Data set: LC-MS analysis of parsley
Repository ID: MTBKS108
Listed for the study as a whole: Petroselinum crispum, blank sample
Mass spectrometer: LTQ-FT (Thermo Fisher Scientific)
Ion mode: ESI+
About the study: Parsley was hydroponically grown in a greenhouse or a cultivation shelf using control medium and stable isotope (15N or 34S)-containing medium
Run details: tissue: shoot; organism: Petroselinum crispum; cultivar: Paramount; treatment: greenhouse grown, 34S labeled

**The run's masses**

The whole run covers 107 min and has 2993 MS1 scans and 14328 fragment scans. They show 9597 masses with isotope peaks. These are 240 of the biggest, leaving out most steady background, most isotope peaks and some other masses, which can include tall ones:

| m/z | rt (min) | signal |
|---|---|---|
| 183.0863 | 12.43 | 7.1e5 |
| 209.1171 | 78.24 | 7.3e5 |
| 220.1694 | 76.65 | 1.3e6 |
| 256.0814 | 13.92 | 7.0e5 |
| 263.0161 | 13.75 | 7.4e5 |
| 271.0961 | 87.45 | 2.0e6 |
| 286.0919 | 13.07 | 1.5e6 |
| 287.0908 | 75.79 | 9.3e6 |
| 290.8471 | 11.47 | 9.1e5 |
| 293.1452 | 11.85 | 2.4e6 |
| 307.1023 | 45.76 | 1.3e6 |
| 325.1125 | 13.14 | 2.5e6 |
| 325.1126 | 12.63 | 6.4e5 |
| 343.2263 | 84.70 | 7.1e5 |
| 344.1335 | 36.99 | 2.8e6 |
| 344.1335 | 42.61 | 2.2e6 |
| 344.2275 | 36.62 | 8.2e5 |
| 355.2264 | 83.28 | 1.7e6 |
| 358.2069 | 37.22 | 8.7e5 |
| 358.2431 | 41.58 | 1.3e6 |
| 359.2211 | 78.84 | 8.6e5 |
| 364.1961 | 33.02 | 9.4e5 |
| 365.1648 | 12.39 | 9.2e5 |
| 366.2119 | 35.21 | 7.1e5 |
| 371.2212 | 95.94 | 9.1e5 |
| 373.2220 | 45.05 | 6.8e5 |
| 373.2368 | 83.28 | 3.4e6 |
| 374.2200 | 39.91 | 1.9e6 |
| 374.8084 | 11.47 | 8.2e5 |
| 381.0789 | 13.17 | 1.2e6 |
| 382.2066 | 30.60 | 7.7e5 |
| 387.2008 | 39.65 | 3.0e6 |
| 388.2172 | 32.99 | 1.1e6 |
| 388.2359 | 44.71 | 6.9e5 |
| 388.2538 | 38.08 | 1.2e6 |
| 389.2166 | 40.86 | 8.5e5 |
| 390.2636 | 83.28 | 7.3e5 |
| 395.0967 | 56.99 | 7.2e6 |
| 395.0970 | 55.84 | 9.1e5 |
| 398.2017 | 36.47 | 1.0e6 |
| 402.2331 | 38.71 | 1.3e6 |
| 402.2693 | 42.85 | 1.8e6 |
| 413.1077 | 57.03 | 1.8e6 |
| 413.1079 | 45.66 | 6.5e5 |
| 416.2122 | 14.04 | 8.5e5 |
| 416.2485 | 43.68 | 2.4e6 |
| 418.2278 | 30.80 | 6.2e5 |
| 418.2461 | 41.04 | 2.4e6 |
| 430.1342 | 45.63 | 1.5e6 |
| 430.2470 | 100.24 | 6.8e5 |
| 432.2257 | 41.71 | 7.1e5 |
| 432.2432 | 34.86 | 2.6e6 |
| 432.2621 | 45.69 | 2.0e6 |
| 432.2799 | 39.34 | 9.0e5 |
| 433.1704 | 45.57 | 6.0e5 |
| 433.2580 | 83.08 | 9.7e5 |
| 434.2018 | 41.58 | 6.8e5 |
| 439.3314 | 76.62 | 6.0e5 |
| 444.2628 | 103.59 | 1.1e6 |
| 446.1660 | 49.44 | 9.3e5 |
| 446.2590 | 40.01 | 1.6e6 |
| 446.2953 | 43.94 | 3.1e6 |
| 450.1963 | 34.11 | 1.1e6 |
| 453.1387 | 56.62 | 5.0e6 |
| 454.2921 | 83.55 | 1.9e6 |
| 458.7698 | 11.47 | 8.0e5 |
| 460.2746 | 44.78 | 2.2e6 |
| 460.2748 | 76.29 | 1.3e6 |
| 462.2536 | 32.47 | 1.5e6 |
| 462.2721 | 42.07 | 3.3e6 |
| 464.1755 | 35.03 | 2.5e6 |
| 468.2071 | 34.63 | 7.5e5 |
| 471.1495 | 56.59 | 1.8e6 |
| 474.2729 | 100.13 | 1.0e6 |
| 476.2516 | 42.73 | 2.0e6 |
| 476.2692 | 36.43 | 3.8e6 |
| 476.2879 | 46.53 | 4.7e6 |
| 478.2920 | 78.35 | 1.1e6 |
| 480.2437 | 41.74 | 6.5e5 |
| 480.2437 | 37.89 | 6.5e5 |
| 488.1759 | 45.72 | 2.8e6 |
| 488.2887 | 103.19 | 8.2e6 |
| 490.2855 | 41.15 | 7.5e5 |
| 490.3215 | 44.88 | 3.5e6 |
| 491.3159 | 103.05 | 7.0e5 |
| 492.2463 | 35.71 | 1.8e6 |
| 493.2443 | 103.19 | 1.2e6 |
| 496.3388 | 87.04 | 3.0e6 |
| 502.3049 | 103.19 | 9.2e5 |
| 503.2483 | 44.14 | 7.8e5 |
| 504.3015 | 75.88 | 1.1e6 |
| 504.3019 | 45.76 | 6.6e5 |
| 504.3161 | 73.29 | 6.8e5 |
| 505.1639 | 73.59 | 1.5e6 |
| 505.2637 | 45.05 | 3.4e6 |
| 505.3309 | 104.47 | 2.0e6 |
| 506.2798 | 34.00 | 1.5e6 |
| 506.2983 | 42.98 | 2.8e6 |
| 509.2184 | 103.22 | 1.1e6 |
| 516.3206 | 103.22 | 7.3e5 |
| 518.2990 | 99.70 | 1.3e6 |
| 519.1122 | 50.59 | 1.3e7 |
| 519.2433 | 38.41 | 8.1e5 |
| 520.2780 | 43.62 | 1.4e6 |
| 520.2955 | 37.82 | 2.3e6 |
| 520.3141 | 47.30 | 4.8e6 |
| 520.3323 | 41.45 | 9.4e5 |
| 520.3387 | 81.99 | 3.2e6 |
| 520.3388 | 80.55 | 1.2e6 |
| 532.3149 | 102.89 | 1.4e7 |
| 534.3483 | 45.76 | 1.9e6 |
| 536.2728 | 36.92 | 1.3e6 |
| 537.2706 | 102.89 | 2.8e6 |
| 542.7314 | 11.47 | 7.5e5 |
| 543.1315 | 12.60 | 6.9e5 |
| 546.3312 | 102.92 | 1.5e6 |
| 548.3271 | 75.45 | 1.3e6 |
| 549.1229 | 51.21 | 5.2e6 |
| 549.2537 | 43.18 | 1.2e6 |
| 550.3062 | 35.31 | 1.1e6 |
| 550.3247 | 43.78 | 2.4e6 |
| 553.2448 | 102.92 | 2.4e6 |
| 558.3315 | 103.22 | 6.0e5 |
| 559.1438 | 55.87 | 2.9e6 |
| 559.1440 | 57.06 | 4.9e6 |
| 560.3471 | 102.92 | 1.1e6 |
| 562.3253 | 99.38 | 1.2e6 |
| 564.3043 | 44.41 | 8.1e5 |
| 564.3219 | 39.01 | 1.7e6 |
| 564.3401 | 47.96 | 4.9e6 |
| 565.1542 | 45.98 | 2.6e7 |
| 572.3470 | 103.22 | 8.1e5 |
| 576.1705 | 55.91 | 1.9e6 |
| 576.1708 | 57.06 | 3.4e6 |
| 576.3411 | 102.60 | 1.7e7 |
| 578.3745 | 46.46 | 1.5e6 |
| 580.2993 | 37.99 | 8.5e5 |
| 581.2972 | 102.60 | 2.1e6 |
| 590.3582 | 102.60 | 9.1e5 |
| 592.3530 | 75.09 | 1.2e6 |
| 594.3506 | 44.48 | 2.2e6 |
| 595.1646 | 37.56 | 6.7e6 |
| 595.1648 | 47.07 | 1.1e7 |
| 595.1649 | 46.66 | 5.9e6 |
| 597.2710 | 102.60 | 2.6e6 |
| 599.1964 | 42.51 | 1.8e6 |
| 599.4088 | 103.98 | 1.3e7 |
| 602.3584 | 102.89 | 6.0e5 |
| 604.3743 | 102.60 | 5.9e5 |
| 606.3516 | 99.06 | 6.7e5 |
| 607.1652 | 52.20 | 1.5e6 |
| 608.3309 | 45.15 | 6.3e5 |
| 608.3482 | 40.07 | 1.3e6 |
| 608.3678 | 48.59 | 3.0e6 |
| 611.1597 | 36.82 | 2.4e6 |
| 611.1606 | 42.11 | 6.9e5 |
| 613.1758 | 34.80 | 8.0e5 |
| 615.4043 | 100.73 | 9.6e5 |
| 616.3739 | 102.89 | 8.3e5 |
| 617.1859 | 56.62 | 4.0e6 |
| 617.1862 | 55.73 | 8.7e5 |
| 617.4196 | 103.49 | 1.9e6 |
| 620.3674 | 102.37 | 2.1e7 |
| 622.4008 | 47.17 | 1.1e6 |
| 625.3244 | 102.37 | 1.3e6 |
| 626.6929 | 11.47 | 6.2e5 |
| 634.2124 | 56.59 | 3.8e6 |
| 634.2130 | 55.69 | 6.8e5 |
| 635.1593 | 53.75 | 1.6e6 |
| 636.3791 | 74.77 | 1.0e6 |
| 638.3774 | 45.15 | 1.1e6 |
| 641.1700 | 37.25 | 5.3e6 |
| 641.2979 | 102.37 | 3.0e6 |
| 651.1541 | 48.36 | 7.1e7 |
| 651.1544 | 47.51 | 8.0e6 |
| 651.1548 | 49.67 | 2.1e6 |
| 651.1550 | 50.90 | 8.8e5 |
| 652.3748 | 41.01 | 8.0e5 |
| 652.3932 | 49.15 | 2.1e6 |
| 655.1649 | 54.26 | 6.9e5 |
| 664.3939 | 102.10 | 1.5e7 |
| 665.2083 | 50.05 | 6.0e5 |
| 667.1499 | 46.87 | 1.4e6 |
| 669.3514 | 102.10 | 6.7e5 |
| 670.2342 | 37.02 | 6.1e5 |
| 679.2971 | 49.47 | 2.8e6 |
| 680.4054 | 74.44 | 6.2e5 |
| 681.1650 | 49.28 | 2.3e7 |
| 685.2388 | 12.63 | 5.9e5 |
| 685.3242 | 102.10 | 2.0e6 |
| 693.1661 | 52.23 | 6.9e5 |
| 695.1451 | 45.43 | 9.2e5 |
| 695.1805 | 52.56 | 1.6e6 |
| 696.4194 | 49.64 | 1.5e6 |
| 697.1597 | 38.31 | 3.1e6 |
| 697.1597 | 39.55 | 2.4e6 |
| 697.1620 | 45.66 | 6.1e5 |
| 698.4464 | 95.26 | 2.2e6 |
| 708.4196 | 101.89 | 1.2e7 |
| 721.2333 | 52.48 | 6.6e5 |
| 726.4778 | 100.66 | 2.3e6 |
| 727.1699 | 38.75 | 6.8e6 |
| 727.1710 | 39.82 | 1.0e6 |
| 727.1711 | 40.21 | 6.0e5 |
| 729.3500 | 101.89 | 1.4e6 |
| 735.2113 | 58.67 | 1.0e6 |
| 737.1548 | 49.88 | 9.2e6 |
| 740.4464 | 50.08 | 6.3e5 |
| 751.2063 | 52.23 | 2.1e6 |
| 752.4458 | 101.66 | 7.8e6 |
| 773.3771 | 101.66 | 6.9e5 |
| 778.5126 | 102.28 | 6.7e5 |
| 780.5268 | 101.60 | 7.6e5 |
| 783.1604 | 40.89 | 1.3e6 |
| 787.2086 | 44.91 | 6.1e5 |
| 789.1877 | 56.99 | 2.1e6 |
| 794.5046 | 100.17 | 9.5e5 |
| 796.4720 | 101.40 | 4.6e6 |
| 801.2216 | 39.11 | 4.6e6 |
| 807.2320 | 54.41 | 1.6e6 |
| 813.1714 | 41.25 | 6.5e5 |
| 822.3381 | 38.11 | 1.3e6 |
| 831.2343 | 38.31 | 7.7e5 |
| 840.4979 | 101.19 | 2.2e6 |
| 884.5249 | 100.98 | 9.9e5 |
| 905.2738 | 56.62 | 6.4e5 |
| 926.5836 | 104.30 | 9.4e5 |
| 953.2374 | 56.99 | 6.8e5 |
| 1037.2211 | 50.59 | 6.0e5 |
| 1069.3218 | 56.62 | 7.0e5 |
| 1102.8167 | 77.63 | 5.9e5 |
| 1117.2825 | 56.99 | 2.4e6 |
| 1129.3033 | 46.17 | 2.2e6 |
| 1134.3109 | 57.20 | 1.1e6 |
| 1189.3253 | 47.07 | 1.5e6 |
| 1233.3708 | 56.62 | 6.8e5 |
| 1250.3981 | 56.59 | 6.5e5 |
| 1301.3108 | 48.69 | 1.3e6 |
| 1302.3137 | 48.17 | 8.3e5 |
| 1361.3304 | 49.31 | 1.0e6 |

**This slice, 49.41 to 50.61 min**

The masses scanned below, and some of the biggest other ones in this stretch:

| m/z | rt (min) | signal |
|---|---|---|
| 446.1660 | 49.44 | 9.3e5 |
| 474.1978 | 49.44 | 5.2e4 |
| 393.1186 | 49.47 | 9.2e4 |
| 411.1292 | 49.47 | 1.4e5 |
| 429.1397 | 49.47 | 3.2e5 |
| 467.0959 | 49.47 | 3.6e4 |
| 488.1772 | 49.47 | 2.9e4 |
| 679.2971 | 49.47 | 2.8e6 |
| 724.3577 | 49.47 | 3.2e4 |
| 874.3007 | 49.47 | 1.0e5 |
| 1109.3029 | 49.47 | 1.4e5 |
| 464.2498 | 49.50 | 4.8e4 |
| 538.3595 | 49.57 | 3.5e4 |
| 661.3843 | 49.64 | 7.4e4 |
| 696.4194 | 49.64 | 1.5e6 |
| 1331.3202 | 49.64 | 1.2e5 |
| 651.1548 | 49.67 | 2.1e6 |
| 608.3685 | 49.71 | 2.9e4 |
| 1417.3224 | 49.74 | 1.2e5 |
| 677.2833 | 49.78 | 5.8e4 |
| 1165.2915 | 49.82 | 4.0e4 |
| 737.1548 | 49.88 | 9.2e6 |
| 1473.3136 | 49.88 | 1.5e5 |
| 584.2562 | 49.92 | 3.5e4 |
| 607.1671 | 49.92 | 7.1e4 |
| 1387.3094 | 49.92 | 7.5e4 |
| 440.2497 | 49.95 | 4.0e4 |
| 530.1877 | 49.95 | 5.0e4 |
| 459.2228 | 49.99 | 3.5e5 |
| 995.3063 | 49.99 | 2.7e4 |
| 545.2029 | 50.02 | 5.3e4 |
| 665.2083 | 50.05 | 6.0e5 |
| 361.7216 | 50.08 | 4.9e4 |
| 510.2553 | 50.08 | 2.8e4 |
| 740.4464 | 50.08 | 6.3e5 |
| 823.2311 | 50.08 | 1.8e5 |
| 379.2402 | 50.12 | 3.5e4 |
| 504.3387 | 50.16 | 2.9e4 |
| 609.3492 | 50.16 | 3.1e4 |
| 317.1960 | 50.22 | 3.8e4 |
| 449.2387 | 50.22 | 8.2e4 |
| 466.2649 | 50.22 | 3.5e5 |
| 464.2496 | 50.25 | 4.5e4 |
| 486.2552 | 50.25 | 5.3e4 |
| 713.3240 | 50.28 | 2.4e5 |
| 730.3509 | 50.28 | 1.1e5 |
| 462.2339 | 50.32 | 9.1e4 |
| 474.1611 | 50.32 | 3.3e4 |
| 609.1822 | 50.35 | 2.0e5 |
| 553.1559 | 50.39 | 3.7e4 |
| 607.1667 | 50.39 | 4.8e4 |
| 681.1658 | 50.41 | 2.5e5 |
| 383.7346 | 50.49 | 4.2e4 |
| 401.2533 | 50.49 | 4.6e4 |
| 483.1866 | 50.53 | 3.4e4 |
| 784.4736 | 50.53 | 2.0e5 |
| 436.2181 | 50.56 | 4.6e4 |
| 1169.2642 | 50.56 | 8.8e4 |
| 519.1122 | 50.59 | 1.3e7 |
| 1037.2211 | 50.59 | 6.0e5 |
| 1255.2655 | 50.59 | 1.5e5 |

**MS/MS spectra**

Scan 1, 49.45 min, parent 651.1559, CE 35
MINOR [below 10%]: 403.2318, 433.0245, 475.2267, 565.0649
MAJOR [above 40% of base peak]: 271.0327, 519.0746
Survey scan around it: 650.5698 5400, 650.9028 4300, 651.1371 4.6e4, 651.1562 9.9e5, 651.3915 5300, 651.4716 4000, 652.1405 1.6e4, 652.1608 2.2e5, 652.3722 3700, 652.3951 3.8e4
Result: Composition C29H31O17+; not identified further. A better scan would help confirm this. Some main peaks are unassigned, so the spectrum may be mixed.

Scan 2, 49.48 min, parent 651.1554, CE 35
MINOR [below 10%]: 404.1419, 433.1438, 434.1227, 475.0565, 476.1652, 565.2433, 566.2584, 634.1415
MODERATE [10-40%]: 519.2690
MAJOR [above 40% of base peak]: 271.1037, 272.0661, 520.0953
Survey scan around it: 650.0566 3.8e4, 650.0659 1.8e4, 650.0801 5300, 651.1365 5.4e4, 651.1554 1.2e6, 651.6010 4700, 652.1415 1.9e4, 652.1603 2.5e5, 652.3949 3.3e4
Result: Composition C29H31O17+; not identified further. A better scan would help confirm this.

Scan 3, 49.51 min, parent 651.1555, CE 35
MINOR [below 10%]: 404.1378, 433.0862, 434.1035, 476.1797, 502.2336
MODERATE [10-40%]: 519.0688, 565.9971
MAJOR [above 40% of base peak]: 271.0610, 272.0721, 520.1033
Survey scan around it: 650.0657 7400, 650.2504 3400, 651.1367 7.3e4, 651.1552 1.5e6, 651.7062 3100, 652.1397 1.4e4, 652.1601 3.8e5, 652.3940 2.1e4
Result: Composition C29H31O17+; not identified further. A better scan would help confirm this.

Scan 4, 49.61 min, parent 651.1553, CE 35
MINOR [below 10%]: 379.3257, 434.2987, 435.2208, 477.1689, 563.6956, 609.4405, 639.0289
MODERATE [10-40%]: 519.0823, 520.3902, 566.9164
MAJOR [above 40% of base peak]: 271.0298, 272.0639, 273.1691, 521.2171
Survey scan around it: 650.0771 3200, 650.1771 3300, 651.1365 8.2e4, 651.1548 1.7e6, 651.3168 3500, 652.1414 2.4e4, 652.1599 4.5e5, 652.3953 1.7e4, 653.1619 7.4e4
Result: Composition C29H31O17+; not identified further. A better scan would help confirm this.

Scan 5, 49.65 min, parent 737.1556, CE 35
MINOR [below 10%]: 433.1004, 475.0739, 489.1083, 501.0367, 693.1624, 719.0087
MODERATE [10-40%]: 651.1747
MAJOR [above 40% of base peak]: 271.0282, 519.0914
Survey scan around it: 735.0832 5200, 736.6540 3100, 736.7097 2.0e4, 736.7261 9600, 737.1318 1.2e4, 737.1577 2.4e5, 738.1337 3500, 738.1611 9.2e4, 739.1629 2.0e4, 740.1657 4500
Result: Tentative composition C32H33O20+. A better scan would help confirm this.

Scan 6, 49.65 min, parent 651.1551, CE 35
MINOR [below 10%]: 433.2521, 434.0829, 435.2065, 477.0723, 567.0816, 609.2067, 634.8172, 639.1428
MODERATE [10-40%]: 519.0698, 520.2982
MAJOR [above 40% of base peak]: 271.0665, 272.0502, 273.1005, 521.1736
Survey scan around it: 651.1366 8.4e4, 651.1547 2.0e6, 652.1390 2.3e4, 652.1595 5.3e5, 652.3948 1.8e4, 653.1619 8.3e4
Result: Composition C29H31O17+; not identified further. A better scan would help confirm this. Some main peaks are unassigned, so the spectrum may be mixed.

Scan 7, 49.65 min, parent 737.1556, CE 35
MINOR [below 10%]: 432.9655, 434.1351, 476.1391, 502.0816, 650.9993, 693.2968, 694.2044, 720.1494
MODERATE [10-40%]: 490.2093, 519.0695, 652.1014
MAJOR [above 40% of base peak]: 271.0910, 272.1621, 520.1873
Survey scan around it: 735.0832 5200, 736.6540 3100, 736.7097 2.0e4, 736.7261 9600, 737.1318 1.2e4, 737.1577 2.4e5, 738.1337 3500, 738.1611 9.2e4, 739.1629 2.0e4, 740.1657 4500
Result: Tentative composition C32H33O20+. A better scan would help confirm this. Some main peaks are unassigned, so the spectrum may be mixed.

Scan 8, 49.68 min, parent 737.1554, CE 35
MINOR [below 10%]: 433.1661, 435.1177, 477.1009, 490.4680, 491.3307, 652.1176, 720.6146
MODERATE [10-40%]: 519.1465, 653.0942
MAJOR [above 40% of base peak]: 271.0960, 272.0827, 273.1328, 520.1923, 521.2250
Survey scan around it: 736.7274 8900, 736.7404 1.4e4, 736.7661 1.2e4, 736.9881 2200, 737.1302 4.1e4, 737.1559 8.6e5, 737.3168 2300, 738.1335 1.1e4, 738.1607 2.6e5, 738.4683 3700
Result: Tentative composition C32H33O20+. A better scan would help confirm this. Estimated probability 0.75.
Peaks:
- 271.0960: C16H15O4+
- 272.0827: C19H12O2+•
- 273.1328: C13H21O6+
- 477.1009: C22H21O12+

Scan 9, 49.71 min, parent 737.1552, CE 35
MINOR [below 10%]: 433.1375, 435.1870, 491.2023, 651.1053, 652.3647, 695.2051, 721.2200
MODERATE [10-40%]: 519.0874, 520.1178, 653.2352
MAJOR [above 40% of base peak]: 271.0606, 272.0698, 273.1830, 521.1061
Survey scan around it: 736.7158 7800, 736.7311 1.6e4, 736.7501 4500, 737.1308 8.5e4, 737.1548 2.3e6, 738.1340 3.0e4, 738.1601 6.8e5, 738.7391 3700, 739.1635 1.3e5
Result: Tentative composition C32H33O20+. A better scan would help confirm this.

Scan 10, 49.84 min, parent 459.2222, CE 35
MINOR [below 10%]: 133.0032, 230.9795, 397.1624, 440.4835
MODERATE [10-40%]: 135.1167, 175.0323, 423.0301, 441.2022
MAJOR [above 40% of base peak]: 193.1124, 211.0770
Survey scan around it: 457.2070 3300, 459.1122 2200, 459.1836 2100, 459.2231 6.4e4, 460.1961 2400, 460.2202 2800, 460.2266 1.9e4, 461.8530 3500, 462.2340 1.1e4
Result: Precursor loses C12H20O10 to 135.1167.

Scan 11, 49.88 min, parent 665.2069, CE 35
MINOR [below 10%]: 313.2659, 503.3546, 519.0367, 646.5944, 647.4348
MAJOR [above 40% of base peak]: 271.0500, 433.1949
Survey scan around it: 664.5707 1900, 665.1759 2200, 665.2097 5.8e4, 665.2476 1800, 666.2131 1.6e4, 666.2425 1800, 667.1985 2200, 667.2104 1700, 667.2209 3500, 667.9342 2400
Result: Tentative composition C31H37O16+. A better scan would help confirm this. Some main peaks are unassigned, so the spectrum may be mixed.

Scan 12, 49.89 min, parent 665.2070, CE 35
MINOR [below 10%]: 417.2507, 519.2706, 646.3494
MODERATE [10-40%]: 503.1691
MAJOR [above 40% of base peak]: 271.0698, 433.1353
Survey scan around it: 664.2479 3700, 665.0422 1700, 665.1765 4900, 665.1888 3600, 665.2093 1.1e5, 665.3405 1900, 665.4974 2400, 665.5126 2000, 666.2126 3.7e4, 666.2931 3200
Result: Tentative composition C31H37O16+. A better scan would help confirm this. Some main peaks are unassigned, so the spectrum may be mixed.

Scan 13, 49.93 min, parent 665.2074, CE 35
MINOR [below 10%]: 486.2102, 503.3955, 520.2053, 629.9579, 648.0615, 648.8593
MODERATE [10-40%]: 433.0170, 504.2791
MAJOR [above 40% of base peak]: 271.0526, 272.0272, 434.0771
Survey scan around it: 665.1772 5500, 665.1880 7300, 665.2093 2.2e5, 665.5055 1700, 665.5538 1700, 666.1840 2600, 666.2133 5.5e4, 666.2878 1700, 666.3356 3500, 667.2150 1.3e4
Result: Tentative composition C31H37O16+. A better scan would help confirm this.

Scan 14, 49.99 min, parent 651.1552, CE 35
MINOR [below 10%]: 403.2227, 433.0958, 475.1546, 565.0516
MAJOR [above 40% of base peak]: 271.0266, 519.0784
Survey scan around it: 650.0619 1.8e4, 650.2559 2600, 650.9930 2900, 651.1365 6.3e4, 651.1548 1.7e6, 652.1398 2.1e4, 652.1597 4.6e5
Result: Composition C29H31O17+; not identified further. A better scan would help confirm this. Some main peaks are unassigned, so the spectrum may be mixed.

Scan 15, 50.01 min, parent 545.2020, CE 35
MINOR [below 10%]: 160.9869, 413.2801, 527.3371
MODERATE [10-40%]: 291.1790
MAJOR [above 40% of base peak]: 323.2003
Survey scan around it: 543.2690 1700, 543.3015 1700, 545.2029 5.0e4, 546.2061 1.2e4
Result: Tentative formulas, best first: C28H33O11+, score 0.80. If right, neutral C28H32O11, [M+H]+.

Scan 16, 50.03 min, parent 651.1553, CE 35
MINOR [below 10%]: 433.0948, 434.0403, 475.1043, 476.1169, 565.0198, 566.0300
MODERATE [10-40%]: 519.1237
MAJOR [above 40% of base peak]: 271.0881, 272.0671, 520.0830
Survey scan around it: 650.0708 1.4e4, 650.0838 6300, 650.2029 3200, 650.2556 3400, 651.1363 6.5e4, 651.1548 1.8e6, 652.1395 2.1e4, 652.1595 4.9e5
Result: Composition C29H31O17+; not identified further. A better scan would help confirm this. Estimated probability 0.98.
Peaks:
- 272.0671: C15H12O5+•
- 520.0830: C23H20O14+•

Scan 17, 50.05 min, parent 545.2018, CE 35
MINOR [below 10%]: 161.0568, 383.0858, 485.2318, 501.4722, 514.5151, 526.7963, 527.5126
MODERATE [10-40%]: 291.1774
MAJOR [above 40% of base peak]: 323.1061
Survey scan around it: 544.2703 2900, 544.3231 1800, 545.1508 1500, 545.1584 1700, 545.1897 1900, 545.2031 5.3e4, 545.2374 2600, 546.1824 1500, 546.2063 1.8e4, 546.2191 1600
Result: Not annotated.

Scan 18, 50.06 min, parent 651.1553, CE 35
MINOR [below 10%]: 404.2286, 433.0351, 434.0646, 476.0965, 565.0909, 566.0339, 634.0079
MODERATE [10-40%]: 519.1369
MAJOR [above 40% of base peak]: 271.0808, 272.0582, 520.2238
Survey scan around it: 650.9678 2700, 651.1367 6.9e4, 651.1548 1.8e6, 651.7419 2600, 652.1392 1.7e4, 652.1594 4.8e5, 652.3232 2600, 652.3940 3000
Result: Composition C29H31O17+; not identified further. A better scan would help confirm this. Some main peaks are unassigned, so the spectrum may be mixed.

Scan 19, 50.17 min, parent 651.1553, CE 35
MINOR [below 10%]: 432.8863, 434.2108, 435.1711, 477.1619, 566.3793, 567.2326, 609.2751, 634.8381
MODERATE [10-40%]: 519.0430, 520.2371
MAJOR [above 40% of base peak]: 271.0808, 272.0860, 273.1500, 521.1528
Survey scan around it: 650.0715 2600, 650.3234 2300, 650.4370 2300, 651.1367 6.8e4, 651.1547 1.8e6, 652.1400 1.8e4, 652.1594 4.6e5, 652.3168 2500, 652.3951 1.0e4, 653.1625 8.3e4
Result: Composition C29H31O17+; not identified further. A better scan would help confirm this.

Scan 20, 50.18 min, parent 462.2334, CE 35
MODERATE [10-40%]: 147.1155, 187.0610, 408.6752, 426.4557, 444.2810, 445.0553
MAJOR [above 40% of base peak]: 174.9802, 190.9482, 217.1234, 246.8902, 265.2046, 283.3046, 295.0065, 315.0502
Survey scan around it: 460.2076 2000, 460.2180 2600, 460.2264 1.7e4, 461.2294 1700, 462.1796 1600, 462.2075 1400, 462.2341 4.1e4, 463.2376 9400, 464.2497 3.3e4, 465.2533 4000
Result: Tentative composition C21H36NO10+. A better scan would help confirm this. Some main peaks are unassigned, so the spectrum may be mixed.

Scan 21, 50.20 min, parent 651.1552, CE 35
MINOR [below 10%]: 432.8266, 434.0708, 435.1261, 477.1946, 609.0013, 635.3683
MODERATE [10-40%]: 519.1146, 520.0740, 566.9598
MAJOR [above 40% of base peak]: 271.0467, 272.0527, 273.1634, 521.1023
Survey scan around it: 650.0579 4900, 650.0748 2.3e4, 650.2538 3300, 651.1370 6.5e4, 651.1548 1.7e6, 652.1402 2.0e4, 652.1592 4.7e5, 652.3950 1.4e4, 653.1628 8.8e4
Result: Composition C29H31O17+; not identified further. A better scan would help confirm this.

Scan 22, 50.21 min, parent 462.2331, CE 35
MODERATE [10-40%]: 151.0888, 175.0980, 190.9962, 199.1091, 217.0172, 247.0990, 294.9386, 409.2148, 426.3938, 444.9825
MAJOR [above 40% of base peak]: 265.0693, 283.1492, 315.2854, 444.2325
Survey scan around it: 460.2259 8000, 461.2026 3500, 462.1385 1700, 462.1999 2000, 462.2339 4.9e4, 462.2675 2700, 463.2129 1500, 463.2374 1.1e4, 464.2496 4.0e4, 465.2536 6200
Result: Tentative composition C21H36NO10+. A better scan would help confirm this. Some main peaks are unassigned, so the spectrum may be mixed.

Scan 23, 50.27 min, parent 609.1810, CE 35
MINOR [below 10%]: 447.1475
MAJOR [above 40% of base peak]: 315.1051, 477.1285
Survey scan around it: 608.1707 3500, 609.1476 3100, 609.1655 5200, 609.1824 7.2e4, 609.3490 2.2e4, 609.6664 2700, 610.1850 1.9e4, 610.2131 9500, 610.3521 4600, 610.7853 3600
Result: Tentative composition C28H33O15+. A better scan would help confirm this.

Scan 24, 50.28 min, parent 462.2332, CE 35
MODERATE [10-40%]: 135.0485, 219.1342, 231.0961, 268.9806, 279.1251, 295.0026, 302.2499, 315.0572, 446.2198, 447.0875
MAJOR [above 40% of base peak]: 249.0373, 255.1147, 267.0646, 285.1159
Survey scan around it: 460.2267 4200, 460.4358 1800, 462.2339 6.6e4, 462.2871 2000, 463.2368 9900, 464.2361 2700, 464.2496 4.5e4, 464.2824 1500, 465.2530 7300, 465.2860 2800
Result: Tentative composition C21H36NO10+. A better scan would help confirm this. Some main peaks are unassigned, so the spectrum may be mixed.

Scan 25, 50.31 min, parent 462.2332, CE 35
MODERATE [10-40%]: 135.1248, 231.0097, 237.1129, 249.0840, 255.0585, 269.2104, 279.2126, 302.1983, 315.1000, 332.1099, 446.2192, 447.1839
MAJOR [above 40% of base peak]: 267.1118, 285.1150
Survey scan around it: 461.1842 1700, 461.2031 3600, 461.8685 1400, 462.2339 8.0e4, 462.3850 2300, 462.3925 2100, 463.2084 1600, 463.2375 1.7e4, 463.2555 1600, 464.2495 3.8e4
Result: Tentative composition C21H36NO10+. A better scan would help confirm this.

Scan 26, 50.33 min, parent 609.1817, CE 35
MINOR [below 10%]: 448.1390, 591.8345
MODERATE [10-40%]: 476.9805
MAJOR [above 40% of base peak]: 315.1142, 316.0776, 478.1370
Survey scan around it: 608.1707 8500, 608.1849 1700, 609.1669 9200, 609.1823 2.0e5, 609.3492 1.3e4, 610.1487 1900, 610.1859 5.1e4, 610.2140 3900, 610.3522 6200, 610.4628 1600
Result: Composition C28H33O15+; not identified further. A better scan would help confirm this.

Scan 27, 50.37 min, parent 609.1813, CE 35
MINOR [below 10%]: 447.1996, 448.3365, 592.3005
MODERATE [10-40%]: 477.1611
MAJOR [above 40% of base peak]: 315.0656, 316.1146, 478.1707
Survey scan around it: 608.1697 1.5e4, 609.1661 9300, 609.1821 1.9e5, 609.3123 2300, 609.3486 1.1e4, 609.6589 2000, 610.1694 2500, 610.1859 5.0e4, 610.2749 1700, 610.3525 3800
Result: [M+H]+ of C28H32O15; a weak lead is Diosmin, COc1ccc(-c2cc(=O)c3c(O)cc(OC4OC(COC5OC(C)C(O)C(O)C5O)C(O)C(O)C4O)cc3o2)cc1O or something close to it. Estimated probability 0.66.
Peaks:
- 315.0656: C20H11O4+
- 316.1146: C14H20O8+•
- 477.1611: C20H29O13+ (C8H4O2 lost)

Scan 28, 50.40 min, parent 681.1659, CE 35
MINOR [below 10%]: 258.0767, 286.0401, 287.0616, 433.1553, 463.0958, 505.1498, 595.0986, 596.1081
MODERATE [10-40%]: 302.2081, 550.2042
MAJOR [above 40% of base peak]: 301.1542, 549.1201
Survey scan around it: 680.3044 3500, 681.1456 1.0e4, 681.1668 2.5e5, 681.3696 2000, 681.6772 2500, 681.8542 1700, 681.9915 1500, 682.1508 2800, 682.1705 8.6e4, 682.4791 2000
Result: Composition C30H33O18+; not identified further. A better scan would help confirm this. Some main peaks are unassigned, so the spectrum may be mixed.

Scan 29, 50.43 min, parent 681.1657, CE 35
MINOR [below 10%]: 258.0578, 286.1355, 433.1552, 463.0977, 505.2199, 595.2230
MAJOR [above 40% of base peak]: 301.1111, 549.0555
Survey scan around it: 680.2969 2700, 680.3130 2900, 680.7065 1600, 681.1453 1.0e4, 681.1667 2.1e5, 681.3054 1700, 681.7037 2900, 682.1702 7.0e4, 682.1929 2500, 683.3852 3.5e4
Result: Composition C30H33O18+; not identified further. A better scan would help confirm this.

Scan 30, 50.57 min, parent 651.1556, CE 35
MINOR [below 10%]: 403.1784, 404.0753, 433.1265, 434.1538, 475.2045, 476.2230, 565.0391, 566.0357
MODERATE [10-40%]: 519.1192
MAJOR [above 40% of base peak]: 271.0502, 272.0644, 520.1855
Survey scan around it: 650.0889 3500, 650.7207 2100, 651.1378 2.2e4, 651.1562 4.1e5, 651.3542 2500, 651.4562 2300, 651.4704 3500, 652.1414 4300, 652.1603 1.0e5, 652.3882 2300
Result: Composition C29H31O17+; not identified further. A better scan would help confirm this. Some main peaks are unassigned, so the spectrum may be mixed.

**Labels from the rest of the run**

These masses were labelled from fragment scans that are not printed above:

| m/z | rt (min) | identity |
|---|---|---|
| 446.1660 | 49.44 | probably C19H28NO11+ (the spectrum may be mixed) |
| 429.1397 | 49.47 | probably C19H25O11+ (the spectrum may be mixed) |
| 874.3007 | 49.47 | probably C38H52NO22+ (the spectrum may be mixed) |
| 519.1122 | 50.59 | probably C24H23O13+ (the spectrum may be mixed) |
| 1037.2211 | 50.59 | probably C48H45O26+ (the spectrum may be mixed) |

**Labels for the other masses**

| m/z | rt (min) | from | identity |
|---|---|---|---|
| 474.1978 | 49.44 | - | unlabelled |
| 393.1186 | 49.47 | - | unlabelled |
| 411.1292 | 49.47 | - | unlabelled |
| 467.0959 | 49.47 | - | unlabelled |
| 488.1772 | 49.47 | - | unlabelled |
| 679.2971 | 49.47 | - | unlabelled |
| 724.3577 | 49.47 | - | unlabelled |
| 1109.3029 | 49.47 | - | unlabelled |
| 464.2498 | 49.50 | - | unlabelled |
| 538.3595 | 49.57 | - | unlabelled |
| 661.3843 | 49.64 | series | likely a PEG-type polymer or detergent, one of a series with steps of C2H4O |
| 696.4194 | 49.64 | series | likely a PEG-type polymer or detergent, one of a series with steps of C2H4O |
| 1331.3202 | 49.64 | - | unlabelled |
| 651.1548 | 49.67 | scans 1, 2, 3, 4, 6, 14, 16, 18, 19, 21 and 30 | probably C29H31O17+ (the spectrum may be mixed) |
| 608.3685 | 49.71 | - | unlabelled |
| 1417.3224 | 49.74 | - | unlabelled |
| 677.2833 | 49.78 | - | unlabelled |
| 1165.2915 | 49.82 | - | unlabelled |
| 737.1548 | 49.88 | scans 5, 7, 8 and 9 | tentatively C32H33O20+ |
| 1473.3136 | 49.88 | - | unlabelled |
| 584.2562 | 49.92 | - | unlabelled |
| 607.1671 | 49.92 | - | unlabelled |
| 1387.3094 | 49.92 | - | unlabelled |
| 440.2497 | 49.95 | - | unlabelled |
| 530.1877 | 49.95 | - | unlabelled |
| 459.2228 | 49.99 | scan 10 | unlabelled |
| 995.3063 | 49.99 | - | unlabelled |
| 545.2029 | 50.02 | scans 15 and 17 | unlabelled |
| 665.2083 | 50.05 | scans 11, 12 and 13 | tentatively C31H37O16+ (the spectrum may be mixed) |
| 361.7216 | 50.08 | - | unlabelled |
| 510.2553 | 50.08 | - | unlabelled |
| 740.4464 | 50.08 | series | likely a PEG-type polymer or detergent, one of a series with steps of C2H4O |
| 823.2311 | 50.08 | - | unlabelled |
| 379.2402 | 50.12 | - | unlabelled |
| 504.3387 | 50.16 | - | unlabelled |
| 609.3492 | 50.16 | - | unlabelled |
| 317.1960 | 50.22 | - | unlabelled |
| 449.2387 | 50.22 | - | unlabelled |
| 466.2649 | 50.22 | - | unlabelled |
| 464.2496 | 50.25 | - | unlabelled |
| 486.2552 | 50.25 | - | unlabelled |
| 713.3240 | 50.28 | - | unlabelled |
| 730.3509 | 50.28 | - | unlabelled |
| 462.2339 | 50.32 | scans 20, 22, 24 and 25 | tentatively C21H36NO10+ (the spectrum may be mixed) |
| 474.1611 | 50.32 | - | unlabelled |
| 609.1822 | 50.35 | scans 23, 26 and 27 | tentatively Diosmin or an isomer, C28H32O15 [M+H]+ |
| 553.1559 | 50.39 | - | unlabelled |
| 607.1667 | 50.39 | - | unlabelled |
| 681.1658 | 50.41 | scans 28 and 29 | probably C30H33O18+ (the spectrum may be mixed) |
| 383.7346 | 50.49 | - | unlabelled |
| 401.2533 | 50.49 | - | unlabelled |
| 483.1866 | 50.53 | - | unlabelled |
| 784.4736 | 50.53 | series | likely a PEG-type polymer or detergent, one of a series with steps of C2H4O |
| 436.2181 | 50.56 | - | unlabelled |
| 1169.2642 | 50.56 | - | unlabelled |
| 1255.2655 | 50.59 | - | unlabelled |